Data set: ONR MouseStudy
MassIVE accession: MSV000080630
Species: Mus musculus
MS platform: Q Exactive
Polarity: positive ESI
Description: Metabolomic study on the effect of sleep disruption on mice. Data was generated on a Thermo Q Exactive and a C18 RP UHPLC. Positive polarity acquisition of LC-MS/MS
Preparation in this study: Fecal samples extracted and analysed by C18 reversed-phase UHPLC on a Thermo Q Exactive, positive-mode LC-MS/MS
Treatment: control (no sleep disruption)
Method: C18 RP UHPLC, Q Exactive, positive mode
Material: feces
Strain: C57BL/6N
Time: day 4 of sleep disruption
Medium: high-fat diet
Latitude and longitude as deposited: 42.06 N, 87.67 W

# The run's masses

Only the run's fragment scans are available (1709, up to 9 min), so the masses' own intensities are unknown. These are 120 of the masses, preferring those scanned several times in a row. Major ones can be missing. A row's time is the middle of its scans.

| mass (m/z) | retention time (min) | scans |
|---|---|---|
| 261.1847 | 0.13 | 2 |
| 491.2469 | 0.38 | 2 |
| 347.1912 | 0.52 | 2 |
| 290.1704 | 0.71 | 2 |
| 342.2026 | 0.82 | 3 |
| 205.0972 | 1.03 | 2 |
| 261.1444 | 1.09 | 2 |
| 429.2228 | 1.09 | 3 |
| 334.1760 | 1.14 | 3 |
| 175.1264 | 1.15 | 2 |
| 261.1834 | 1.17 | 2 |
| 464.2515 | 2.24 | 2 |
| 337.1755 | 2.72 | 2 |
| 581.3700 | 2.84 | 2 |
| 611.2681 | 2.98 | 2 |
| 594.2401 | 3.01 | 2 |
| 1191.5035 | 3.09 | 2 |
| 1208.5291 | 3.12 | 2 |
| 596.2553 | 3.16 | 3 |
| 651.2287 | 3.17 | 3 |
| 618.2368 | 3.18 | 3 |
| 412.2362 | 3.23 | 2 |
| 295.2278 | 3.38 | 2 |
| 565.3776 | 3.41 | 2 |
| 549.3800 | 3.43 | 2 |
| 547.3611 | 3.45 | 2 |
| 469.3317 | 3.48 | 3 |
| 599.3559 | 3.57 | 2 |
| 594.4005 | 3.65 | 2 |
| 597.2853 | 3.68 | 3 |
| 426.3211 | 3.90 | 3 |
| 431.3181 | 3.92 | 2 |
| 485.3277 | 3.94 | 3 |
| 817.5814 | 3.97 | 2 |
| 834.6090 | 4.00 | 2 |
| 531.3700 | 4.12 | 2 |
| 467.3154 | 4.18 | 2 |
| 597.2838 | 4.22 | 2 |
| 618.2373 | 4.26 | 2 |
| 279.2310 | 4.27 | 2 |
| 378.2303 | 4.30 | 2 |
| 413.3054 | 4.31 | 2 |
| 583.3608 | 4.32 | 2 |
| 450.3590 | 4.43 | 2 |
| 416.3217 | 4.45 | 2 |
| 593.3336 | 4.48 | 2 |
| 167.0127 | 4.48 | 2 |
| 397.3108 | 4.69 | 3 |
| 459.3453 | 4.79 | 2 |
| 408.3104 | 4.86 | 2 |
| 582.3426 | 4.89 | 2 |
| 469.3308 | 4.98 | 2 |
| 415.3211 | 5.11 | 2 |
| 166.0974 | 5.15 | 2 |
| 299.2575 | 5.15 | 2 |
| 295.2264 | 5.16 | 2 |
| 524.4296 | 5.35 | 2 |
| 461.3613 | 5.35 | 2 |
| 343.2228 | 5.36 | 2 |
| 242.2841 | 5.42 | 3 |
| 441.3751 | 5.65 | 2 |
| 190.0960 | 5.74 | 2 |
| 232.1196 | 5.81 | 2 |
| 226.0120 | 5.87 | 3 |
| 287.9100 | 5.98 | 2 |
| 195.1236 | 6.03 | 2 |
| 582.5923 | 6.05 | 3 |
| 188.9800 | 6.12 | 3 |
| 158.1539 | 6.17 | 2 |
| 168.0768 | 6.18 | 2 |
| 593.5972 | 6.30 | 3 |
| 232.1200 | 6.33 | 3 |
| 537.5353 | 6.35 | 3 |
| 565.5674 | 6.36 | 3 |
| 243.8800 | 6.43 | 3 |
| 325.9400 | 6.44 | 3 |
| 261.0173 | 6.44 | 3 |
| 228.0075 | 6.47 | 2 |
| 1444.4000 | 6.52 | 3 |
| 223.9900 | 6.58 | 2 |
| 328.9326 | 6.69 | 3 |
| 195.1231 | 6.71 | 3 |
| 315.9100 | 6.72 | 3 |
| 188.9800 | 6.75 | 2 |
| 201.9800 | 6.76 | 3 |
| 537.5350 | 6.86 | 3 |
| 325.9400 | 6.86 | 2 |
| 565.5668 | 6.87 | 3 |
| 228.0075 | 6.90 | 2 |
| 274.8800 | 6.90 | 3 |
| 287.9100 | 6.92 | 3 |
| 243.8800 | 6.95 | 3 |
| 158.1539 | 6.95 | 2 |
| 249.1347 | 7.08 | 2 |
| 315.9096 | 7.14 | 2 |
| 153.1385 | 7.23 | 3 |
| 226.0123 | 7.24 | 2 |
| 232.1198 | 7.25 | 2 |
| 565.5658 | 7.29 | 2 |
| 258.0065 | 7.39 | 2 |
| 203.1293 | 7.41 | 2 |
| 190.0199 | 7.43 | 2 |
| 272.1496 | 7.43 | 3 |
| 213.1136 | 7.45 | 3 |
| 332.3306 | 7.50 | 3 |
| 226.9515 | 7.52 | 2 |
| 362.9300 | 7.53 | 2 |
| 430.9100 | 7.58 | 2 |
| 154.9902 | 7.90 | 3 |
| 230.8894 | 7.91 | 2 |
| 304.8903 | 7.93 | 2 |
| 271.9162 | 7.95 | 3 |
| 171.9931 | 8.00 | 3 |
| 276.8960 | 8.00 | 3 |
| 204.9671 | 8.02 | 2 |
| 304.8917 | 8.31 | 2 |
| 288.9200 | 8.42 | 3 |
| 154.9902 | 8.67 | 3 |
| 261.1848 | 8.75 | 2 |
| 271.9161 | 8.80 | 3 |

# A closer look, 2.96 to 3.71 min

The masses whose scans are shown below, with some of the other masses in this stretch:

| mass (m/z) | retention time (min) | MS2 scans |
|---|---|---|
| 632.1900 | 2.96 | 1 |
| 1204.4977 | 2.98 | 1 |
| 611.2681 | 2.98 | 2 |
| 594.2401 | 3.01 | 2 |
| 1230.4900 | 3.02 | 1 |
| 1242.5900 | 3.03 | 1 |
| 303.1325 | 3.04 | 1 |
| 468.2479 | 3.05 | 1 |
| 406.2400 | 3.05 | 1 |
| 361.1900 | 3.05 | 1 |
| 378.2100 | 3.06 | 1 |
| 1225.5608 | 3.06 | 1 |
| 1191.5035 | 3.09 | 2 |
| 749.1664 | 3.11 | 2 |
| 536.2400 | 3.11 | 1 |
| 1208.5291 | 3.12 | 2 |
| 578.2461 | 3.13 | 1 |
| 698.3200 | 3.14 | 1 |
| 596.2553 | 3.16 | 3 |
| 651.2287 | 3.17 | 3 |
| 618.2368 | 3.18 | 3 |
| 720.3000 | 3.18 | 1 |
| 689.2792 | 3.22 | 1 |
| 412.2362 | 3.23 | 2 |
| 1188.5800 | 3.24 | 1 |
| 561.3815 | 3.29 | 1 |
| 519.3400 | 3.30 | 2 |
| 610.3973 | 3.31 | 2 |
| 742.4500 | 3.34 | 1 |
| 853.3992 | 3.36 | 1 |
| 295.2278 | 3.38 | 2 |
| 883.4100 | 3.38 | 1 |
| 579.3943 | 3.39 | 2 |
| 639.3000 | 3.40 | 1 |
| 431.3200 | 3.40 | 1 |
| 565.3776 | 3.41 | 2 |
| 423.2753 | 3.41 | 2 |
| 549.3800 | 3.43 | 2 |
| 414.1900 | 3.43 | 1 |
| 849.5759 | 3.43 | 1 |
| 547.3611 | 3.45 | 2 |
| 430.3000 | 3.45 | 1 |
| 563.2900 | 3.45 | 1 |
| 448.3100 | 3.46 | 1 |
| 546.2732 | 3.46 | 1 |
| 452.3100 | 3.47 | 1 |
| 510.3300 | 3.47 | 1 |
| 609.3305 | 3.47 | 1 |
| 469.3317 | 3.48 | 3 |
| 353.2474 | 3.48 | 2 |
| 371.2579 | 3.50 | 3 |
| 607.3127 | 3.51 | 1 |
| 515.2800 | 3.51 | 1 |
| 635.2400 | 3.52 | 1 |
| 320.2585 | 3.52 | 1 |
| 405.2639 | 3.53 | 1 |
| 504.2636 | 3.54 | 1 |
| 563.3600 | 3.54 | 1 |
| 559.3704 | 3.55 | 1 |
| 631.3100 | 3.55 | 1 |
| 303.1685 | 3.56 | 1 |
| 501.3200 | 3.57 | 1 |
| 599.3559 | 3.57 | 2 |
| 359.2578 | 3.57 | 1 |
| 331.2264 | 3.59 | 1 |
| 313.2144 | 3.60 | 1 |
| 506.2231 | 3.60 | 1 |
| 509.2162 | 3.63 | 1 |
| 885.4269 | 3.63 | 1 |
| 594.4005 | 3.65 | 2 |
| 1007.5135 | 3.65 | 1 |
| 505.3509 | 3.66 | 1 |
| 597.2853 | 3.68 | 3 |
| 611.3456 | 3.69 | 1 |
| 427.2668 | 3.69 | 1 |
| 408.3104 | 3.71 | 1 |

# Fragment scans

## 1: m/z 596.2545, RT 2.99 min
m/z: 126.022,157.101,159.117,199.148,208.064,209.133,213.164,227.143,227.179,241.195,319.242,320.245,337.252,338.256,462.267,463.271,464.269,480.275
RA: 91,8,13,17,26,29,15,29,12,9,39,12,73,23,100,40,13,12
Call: [M+H]+ of C26H45NO10S2; a weak lead is 3-Sulfocholyltaurine, CC(CCC(=O)NCCS(=O)(=O)O)C1CCC2C3C(O)CC4CC(OS(=O)(=O)O)CCC4(C)C3CC(O)C12C or something close to it. Likely class: Steroids and steroid derivatives.
Structure candidates for C26H45NO10S2 [M+H]+, most likely first: 3-Sulfocholyltaurine, CC(CCC(=O)NCCS(=O)(=O)O)C1CCC2C3C(O)CC4CC(OS(=O)(=O)O)CCC4(C)C3CC(O)C12C 0.40; CC(CCC(=O)NCCS(=O)(=O)O)C1CCC2C3C(OS(=O)(=O)O)CC4CC(O)CCC4(C)C3CC(O)C12C 0.13; CC(CCC(=O)NCCS(=O)(=O)O)C1CCC2C3C(OS(=O)(=O)O)C(O)C4CC(O)CCC4(C)C3CCC12C 0.06; none of these 0.41
Fragment ions: 337.252: C24H33O+; 319.242: C24H31+; 241.195: C18H25+; 227.179: C17H23+; 227.143: C16H19O+; 213.164: C16H21+; 209.133: C16H17+; 208.064: C7H14NO4S+; 199.148: C15H19+; 159.117: C12H15+; 157.101: C12H13+; 126.022: C2H8NO3S+

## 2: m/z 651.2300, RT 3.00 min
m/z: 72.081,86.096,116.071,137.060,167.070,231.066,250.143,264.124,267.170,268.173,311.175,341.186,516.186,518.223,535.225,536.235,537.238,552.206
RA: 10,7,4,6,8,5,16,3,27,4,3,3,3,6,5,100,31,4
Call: By mass alone: 86.096 C5H12N+, 72.081 C4H10N+.

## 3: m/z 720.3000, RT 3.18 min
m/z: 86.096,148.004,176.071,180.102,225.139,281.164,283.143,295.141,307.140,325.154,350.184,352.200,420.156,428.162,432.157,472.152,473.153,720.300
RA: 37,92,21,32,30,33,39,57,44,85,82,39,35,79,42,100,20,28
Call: Ion formula probably C35H47N5NaO8S+.
Fragment ions: 720.300: C35H47N5NaO8S+ (precursor); 180.102: C10H14NO2+; 176.071: C10H10NO2+; 86.096: C5H12N+

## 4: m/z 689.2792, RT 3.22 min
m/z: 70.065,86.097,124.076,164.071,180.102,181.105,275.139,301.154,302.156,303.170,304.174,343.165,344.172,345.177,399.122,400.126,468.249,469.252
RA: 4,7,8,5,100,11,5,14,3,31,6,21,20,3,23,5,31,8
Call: Ion formula probably C34H42N4NaO10+. This ion alone may not settle the call.
Fragment ions: 180.102: C10H14NO2+; 164.071: C9H10NO2+; 124.076: C7H10NO+; 86.097: C5H12N+

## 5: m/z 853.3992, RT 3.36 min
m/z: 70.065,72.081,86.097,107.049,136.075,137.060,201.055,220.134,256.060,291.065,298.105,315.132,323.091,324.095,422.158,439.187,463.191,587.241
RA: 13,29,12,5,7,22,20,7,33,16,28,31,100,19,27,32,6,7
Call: By mass alone: 86.097 C5H12N+, 72.081 C4H10N+, 70.065 C4H8N+.

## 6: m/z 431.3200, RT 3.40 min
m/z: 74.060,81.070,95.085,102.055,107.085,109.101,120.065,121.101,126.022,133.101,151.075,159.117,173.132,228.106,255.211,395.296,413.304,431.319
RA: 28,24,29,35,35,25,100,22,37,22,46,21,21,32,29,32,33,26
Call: By mass alone: 173.132 C13H17+, 159.117 C12H15+, 133.101 C10H13+, 121.101 C9H13+, 120.065 C4H10NO3+, 109.101 C8H13+, 107.085 C8H11+, 102.055 C4H8NO2+, 95.085 C7H11+, 81.070 C6H9+, 74.060 C3H8NO+.

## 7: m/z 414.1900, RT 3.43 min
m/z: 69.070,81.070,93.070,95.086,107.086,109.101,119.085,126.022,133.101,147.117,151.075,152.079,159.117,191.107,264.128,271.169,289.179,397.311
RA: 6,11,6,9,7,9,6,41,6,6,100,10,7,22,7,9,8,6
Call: By mass alone: 159.117 C12H15+, 147.117 C11H15+, 133.101 C10H13+, 119.085 C9H11+, 109.101 C8H13+, 107.086 C8H11+, 95.086 C7H11+, 93.070 C7H9+, 81.070 C6H9+, 69.070 C5H9+.

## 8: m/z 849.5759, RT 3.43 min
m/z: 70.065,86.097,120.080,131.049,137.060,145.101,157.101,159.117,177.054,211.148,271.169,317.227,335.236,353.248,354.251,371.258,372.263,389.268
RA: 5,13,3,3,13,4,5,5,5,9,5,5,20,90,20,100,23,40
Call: By mass alone: 157.101 C12H13+, 86.097 C5H12N+, 70.065 C4H8N+.

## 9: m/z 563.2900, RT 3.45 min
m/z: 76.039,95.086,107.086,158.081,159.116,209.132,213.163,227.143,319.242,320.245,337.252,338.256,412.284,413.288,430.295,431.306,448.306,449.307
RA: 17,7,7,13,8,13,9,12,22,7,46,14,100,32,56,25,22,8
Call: By mass alone: 107.086 C8H11+, 95.086 C7H11+, 76.039 C2H6NO2+.

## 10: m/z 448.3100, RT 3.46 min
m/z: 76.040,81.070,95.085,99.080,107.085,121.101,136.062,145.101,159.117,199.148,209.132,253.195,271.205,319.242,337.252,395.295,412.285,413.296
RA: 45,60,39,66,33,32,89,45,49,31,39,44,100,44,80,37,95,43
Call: By mass alone: 159.117 C12H15+, 145.101 C11H13+, 121.101 C9H13+, 107.085 C8H11+, 95.085 C7H11+, 81.070 C6H9+, 76.040 C2H6NO2+.

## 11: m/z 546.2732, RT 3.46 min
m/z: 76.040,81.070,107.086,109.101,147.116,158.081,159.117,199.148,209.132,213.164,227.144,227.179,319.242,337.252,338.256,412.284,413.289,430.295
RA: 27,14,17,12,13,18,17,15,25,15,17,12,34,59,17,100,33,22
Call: [M+H]+ of C26H43NO9S; a weak lead is CC(CCC(=O)NCC(=O)O)C1CCC2C3C(O)CC4CC(OS(=O)(=O)O)CCC4(C)C3CC(O)C12C or something close to it. Likely class: Steroids and steroid derivatives.
Structure candidates for C26H43NO9S [M+H]+, most likely first: CC(CCC(=O)NCC(=O)O)C1CCC2C3C(O)CC4CC(OS(=O)(=O)O)CCC4(C)C3CC(O)C12C 0.20; CC(CCC(=O)NCC(=O)O)C1CCC2C3C(OS(=O)(=O)O)CC4CC(O)CCC4(C)C3CC(O)C12C 0.06; none of these 0.74
Fragment ions: 412.284: C23H40O6+•; 337.252: C24H33O+; 319.242: C24H31+; 227.179: C17H23+; 227.144: C16H19O+; 213.164: C16H21+; 209.132: C16H17+; 199.148: C15H19+; 159.117: C12H15+; 158.081: C7H12NO3+; 147.116: C11H15+; 109.101: C8H13+; 107.086: C8H11+; 81.070: C6H9+; 76.040: C2H6NO2+

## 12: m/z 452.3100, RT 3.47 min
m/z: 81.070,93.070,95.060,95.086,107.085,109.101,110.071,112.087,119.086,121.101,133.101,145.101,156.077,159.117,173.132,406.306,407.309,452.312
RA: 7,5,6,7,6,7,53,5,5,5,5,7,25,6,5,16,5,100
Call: Ion formula probably C24H42N3O5+. This scan alone may not settle the call.
Fragment ions: 452.312: C24H42N3O5+ (precursor); 406.306: C23H40N3O3+ (loss of CH2O2); 173.132: C13H17+; 159.117: C12H15+; 156.077: C6H10N3O2+; 145.101: C11H13+; 133.101: C10H13+; 121.101: C9H13+; 119.086: C9H11+; 112.087: C5H10N3+; 110.071: C5H8N3+; 109.101: C8H13+; 107.085: C8H11+; 95.086: C7H11+; 95.060: C5H7N2+; 93.070: C7H9+; 81.070: C6H9+

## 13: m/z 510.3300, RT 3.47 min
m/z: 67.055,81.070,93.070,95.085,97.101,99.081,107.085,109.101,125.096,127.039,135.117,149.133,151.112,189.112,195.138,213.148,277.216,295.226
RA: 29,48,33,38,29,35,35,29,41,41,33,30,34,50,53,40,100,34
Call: C24H48NO10+; most likely C24H44O10 as [M+NH4]+. No structure assigned.
Fragment ions: 277.216: C18H29O2+; 213.148: C12H21O3+; 195.138: C12H19O2+; 189.112: C9H17O4+; 151.112: C10H15O+; 149.133: C11H17+; 135.117: C10H15+; 127.039: C6H7O3+; 125.096: C8H13O+; 109.101: C8H13+; 107.085: C8H11+; 99.081: C6H11O+; 97.101: C7H13+; 95.085: C7H11+; 93.070: C7H9+; 81.070: C6H9+; 67.055: C5H7+

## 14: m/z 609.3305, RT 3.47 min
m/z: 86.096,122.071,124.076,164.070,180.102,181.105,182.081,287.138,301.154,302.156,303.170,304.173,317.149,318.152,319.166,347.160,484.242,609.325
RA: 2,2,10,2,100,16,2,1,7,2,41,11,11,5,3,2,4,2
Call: C33H45N4O7+; most likely C33H44N4O7 as [M+H]+. No structure assigned. Likely class: Tetrapyrroles and derivatives.
Fragment ions: 609.325: C33H45N4O7+ (precursor); 317.149: C17H21N2O4+; 303.170: C17H23N2O3+; 301.154: C17H21N2O3+; 180.102: C10H14NO2+; 124.076: C7H10NO+

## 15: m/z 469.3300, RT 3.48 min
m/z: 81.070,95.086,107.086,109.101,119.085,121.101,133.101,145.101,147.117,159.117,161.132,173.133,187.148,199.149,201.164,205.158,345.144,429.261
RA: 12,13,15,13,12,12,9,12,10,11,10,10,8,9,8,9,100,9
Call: Ion formula C30H45O4+; adduct and structure open. Likely class: Prenol lipids.
Fragment ions: 205.158: C14H21O+; 201.164: C15H21+; 199.149: C15H19+; 187.148: C14H19+; 173.133: C13H17+; 161.132: C12H17+; 159.117: C12H15+; 147.117: C11H15+; 145.101: C11H13+; 133.101: C10H13+; 121.101: C9H13+; 119.085: C9H11+; 109.101: C8H13+; 107.086: C8H11+; 95.086: C7H11+; 81.070: C6H9+

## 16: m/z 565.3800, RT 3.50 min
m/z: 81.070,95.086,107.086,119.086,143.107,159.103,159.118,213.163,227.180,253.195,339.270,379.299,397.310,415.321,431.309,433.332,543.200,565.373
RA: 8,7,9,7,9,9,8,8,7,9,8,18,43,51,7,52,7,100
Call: By mass alone: 159.118 C12H15+, 119.086 C9H11+, 107.086 C8H11+, 95.086 C7H11+, 81.070 C6H9+.

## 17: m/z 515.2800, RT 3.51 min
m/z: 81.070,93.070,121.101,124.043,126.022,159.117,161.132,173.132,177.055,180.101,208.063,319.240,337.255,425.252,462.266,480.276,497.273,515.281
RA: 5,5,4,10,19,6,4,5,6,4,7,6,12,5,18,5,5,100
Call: Ion formula probably C24H44NaO10+. This ion alone may not settle the call.
Fragment ions: 515.281: C24H44NaO10+ (precursor); 497.273: C24H42NaO9+ (loss of H2O); 177.055: C10H9O3+; 173.132: C13H17+; 161.132: C12H17+; 159.117: C12H15+; 121.101: C9H13+; 93.070: C7H9+; 81.070: C6H9+

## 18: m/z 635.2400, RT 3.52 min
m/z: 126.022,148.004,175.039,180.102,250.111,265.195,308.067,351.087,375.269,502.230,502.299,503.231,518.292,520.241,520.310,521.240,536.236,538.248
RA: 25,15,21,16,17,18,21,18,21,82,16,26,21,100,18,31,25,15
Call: Unknown.

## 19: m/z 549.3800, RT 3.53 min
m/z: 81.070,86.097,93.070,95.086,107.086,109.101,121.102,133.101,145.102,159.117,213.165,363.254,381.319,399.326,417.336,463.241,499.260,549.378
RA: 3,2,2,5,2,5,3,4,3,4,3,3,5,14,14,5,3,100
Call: Neutral losses: C5H8O4 to 417.336. By mass alone: 159.117 C12H15+, 145.102 C11H13+, 133.101 C10H13+, 121.102 C9H13+, 109.101 C8H13+, 107.086 C8H11+, 95.086 C7H11+, 93.070 C7H9+, 86.097 C5H12N+, 81.070 C6H9+.

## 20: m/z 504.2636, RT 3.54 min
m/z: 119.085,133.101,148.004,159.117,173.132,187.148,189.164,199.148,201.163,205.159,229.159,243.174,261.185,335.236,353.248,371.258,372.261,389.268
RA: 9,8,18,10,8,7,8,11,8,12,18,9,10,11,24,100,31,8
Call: Ion formula C24H42NO8S+; adduct and structure open.

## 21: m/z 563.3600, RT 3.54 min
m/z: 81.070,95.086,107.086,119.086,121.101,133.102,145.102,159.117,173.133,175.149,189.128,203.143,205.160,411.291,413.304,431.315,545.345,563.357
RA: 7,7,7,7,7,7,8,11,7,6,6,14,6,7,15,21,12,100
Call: Neutral losses: C5H8O4 to 431.315. By mass alone: 173.133 C13H17+, 159.117 C12H15+, 145.102 C11H13+, 133.102 C10H13+, 121.101 C9H13+, 119.086 C9H11+, 107.086 C8H11+, 95.086 C7H11+, 81.070 C6H9+. Formula candidates: C32H51O8+ 0.22.

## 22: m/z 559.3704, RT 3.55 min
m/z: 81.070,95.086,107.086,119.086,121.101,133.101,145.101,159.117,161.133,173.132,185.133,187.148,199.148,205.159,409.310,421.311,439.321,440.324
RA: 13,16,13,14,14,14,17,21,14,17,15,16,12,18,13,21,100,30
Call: By mass alone: 173.132 C13H17+, 161.133 C12H17+, 159.117 C12H15+, 145.101 C11H13+, 133.101 C10H13+, 121.101 C9H13+, 119.086 C9H11+, 107.086 C8H11+, 95.086 C7H11+, 81.070 C6H9+.

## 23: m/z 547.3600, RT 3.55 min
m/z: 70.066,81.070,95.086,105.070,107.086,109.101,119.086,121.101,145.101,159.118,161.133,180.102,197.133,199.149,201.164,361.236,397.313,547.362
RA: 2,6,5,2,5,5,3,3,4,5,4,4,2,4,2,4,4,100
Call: By mass alone: 161.133 C12H17+, 159.118 C12H15+, 145.101 C11H13+, 121.101 C9H13+, 119.086 C9H11+, 109.101 C8H13+, 107.086 C8H11+, 105.070 C8H9+, 95.086 C7H11+, 81.070 C6H9+, 70.066 C4H8N+. Formula candidates: C27H51N2O9+ 0.35.

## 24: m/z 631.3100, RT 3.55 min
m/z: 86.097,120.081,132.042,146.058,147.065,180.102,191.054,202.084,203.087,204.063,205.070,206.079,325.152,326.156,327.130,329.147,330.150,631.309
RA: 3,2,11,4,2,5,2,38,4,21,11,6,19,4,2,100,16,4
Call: Comes out with scan 14, and together they fit one molecule, C33H44N4O7, as [M+H]+ there and [M+Na]+ here. So this ion is probably C33H44N4NaO7+.
Structure candidates for C33H44N4O7 [M+Na]+, most likely first: CCC1=C(C)C(Cc2[nH]c(Cc3[nH]c(CC4NC(=O)C(C)=C4CCO)c(C)c3CCC(=O)O)c(CCC(=O)O)c2C)NC1=O 0.25; none of these 0.75
Fragment ions: 631.309: C33H44N4NaO7+ (precursor); 206.079: C9H13NNaO3+; 204.063: C9H11NNaO3+; 202.084: C10H13NNaO2+; 180.102: C10H14NO2+; 146.058: C7H9NNaO+; 132.042: C6H7NNaO+

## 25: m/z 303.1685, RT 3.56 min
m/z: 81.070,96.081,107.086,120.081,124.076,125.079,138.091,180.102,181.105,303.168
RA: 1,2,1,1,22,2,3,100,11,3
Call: Ion formula probably C17H23N2O3+.
Fragment ions: 303.168: C17H23N2O3+ (precursor); 180.102: C10H14NO2+; 124.076: C7H10NO+

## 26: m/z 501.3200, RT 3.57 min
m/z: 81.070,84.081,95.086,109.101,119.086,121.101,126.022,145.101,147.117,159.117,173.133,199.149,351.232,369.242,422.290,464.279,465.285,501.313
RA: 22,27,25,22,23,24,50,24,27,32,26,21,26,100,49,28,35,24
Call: By mass alone: 173.133 C13H17+, 159.117 C12H15+, 147.117 C11H15+, 145.101 C11H13+, 121.101 C9H13+, 119.086 C9H11+, 109.101 C8H13+, 95.086 C7H11+, 84.081 C5H10N+, 81.070 C6H9+.

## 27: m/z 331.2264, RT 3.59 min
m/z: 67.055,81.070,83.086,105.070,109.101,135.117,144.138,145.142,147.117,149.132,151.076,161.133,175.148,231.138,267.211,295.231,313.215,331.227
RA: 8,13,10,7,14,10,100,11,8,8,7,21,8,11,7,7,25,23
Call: C21H31O3+; most likely C21H30O3 as [M+H]+. No structure assigned.

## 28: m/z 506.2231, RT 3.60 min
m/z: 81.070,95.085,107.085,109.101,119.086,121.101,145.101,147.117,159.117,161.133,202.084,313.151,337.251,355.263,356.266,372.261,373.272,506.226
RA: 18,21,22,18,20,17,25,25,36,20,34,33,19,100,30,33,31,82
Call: C26H33N3NaO6+; most likely C26H33N3O6 as [M+Na]+. No structure assigned.
Fragment ions: 506.226: C26H33N3NaO6+ (precursor); 313.151: C16H22N2NaO3+; 161.133: C12H17+; 159.117: C12H15+; 147.117: C11H15+; 145.101: C11H13+; 121.101: C9H13+; 119.086: C9H11+; 109.101: C8H13+; 107.085: C8H11+; 95.085: C7H11+; 81.070: C6H9+

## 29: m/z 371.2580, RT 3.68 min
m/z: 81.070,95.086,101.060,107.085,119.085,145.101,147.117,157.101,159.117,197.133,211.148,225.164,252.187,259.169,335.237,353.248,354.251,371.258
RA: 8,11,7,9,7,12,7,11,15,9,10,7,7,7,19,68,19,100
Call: Ion formula C24H35O3+; adduct and structure open. Likely class: Steroids and steroid derivatives. May be an in-source fragment.
Fragment ions: 371.258: C24H35O3+ (precursor); 353.248: C24H33O2+ (loss of H2O); 335.237: C24H31O+ (loss of 2 H2O); 259.169: C17H23O2+; 225.164: C17H21+; 211.148: C16H19+; 197.133: C15H17+; 159.117: C12H15+; 157.101: C12H13+; 147.117: C11H15+; 145.101: C11H13+; 119.085: C9H11+; 107.085: C8H11+; 101.060: C5H9O2+; 95.086: C7H11+; 81.070: C6H9+

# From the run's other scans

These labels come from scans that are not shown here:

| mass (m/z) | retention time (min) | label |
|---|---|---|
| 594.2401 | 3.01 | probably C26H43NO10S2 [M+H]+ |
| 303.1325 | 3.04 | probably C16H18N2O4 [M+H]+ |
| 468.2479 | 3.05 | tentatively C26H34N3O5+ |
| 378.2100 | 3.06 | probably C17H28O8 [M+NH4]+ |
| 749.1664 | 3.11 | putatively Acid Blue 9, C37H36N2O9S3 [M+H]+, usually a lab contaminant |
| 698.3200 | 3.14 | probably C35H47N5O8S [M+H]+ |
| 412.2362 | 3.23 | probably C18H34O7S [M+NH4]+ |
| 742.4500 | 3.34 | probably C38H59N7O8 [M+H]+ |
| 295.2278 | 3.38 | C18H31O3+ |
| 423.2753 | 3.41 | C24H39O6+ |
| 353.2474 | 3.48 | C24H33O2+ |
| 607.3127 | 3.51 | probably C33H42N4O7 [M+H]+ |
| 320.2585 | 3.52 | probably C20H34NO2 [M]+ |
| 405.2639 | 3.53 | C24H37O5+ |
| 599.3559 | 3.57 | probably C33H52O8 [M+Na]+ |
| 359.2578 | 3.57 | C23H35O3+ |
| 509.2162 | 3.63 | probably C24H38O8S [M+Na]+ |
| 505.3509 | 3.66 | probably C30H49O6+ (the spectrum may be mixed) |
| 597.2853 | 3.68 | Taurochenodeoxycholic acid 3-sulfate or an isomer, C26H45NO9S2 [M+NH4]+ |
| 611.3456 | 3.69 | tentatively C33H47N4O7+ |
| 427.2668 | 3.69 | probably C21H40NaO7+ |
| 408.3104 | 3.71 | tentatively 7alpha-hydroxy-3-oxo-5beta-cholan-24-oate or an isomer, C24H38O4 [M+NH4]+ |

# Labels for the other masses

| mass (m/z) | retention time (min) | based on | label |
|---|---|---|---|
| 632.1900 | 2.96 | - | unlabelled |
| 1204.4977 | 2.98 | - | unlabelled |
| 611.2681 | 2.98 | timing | probably [M+NH4]+ of the molecule that gives 594.2401 (C26H43NO10S2) |
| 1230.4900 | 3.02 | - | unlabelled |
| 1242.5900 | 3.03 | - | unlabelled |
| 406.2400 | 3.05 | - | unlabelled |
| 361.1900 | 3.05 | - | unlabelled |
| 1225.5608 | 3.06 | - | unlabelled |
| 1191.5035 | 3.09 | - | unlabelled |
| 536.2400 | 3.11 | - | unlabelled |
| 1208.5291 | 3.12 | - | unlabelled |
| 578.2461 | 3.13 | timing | probably [M+H-H2O]+ of the molecule that gives 596.2553 (tentatively 3-Sulfocholyltaurine or an isomer) |
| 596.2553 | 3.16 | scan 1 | tentatively 3-Sulfocholyltaurine or an isomer, C26H45NO10S2 [M+H]+ |
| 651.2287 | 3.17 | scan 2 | unlabelled |
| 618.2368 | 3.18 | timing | probably [M+Na]+ of the molecule that gives 596.2553 (tentatively 3-Sulfocholyltaurine or an isomer) |
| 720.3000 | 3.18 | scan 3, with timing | probably [M+Na]+ of the molecule that gives 698.3200 (C35H47N5O8S) |
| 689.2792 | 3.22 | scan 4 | tentatively C34H42N4NaO10+ |
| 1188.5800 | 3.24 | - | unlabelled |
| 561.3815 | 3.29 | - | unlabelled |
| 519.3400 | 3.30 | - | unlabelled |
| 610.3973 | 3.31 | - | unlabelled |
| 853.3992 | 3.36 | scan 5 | unlabelled |
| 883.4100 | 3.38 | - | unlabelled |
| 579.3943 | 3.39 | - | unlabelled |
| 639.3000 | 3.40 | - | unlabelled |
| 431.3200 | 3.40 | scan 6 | unlabelled |
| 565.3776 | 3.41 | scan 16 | unlabelled |
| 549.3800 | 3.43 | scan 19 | unlabelled |
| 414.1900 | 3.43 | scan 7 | unlabelled |
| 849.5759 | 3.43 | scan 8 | unlabelled |
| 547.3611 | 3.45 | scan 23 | unlabelled |
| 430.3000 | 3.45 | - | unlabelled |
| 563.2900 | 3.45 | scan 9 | unlabelled |
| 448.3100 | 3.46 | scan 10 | unlabelled |
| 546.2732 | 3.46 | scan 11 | tentatively CC(CCC(=O)NCC(=O)O)C1CCC2C3C(O)CC4CC(OS(=O)(=O)O)CCC4(C)C3CC(O)C12C or an isomer, C26H43NO9S [M+H]+ |
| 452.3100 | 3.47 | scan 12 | tentatively C24H42N3O5+ |
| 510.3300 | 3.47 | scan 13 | probably C24H44O10 [M+NH4]+ |
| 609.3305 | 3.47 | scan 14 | probably C33H44N4O7 [M+H]+ |
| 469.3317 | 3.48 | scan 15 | C30H45O4+ |
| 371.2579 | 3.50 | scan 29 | C24H35O3+ |
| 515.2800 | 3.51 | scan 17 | tentatively C24H44NaO10+ |
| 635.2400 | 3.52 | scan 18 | unlabelled |
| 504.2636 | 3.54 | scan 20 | probably C24H42NO8S+ |
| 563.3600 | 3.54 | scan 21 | unlabelled |
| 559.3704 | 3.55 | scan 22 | unlabelled |
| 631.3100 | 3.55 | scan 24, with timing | probably [M+Na]+ of the molecule that gives 609.3305 (C33H44N4O7) |
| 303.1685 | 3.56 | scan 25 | tentatively C17H23N2O3+ |
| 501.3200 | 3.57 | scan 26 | unlabelled |
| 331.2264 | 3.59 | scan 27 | probably C21H30O3 [M+H]+ |
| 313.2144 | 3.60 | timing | probably [M+H-H2O]+ of the molecule that gives 331.2264 (C21H30O3) |
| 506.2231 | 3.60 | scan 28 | probably C26H33N3O6 [M+Na]+ |
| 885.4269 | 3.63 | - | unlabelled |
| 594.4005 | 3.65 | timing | probably [M+NH4]+ of the molecule that gives 599.3559 (C33H52O8) |
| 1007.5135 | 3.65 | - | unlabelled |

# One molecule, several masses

- At 3.01 min, 2 masses probably come from one molecule, C26H43NO10S2: 594.2401 [M+H]+ and 611.2681 [M+NH4]+.
- At 3.14 min, 2 masses probably come from one molecule, C35H47N5O8S: 698.3200 [M+H]+ and 720.3000 [M+Na]+.
- At 3.16 min, 3 masses probably come from one molecule, tentatively 3-Sulfocholyltaurine or an isomer (C26H45NO10S2): 596.2553 [M+H]+, 618.2368 [M+Na]+ and 578.2461 [M+H-H2O]+.
- At 3.47 min, 2 masses probably come from one molecule, C33H44N4O7: 609.3305 [M+H]+ and 631.3100 [M+Na]+.
- At 3.57 min, 2 masses probably come from one molecule, C33H52O8: 599.3559 [M+Na]+ and 594.4005 [M+NH4]+.
- At 3.59 min, 2 masses probably come from one molecule, C21H30O3: 331.2264 [M+H]+ and 313.2144 [M+H-H2O]+.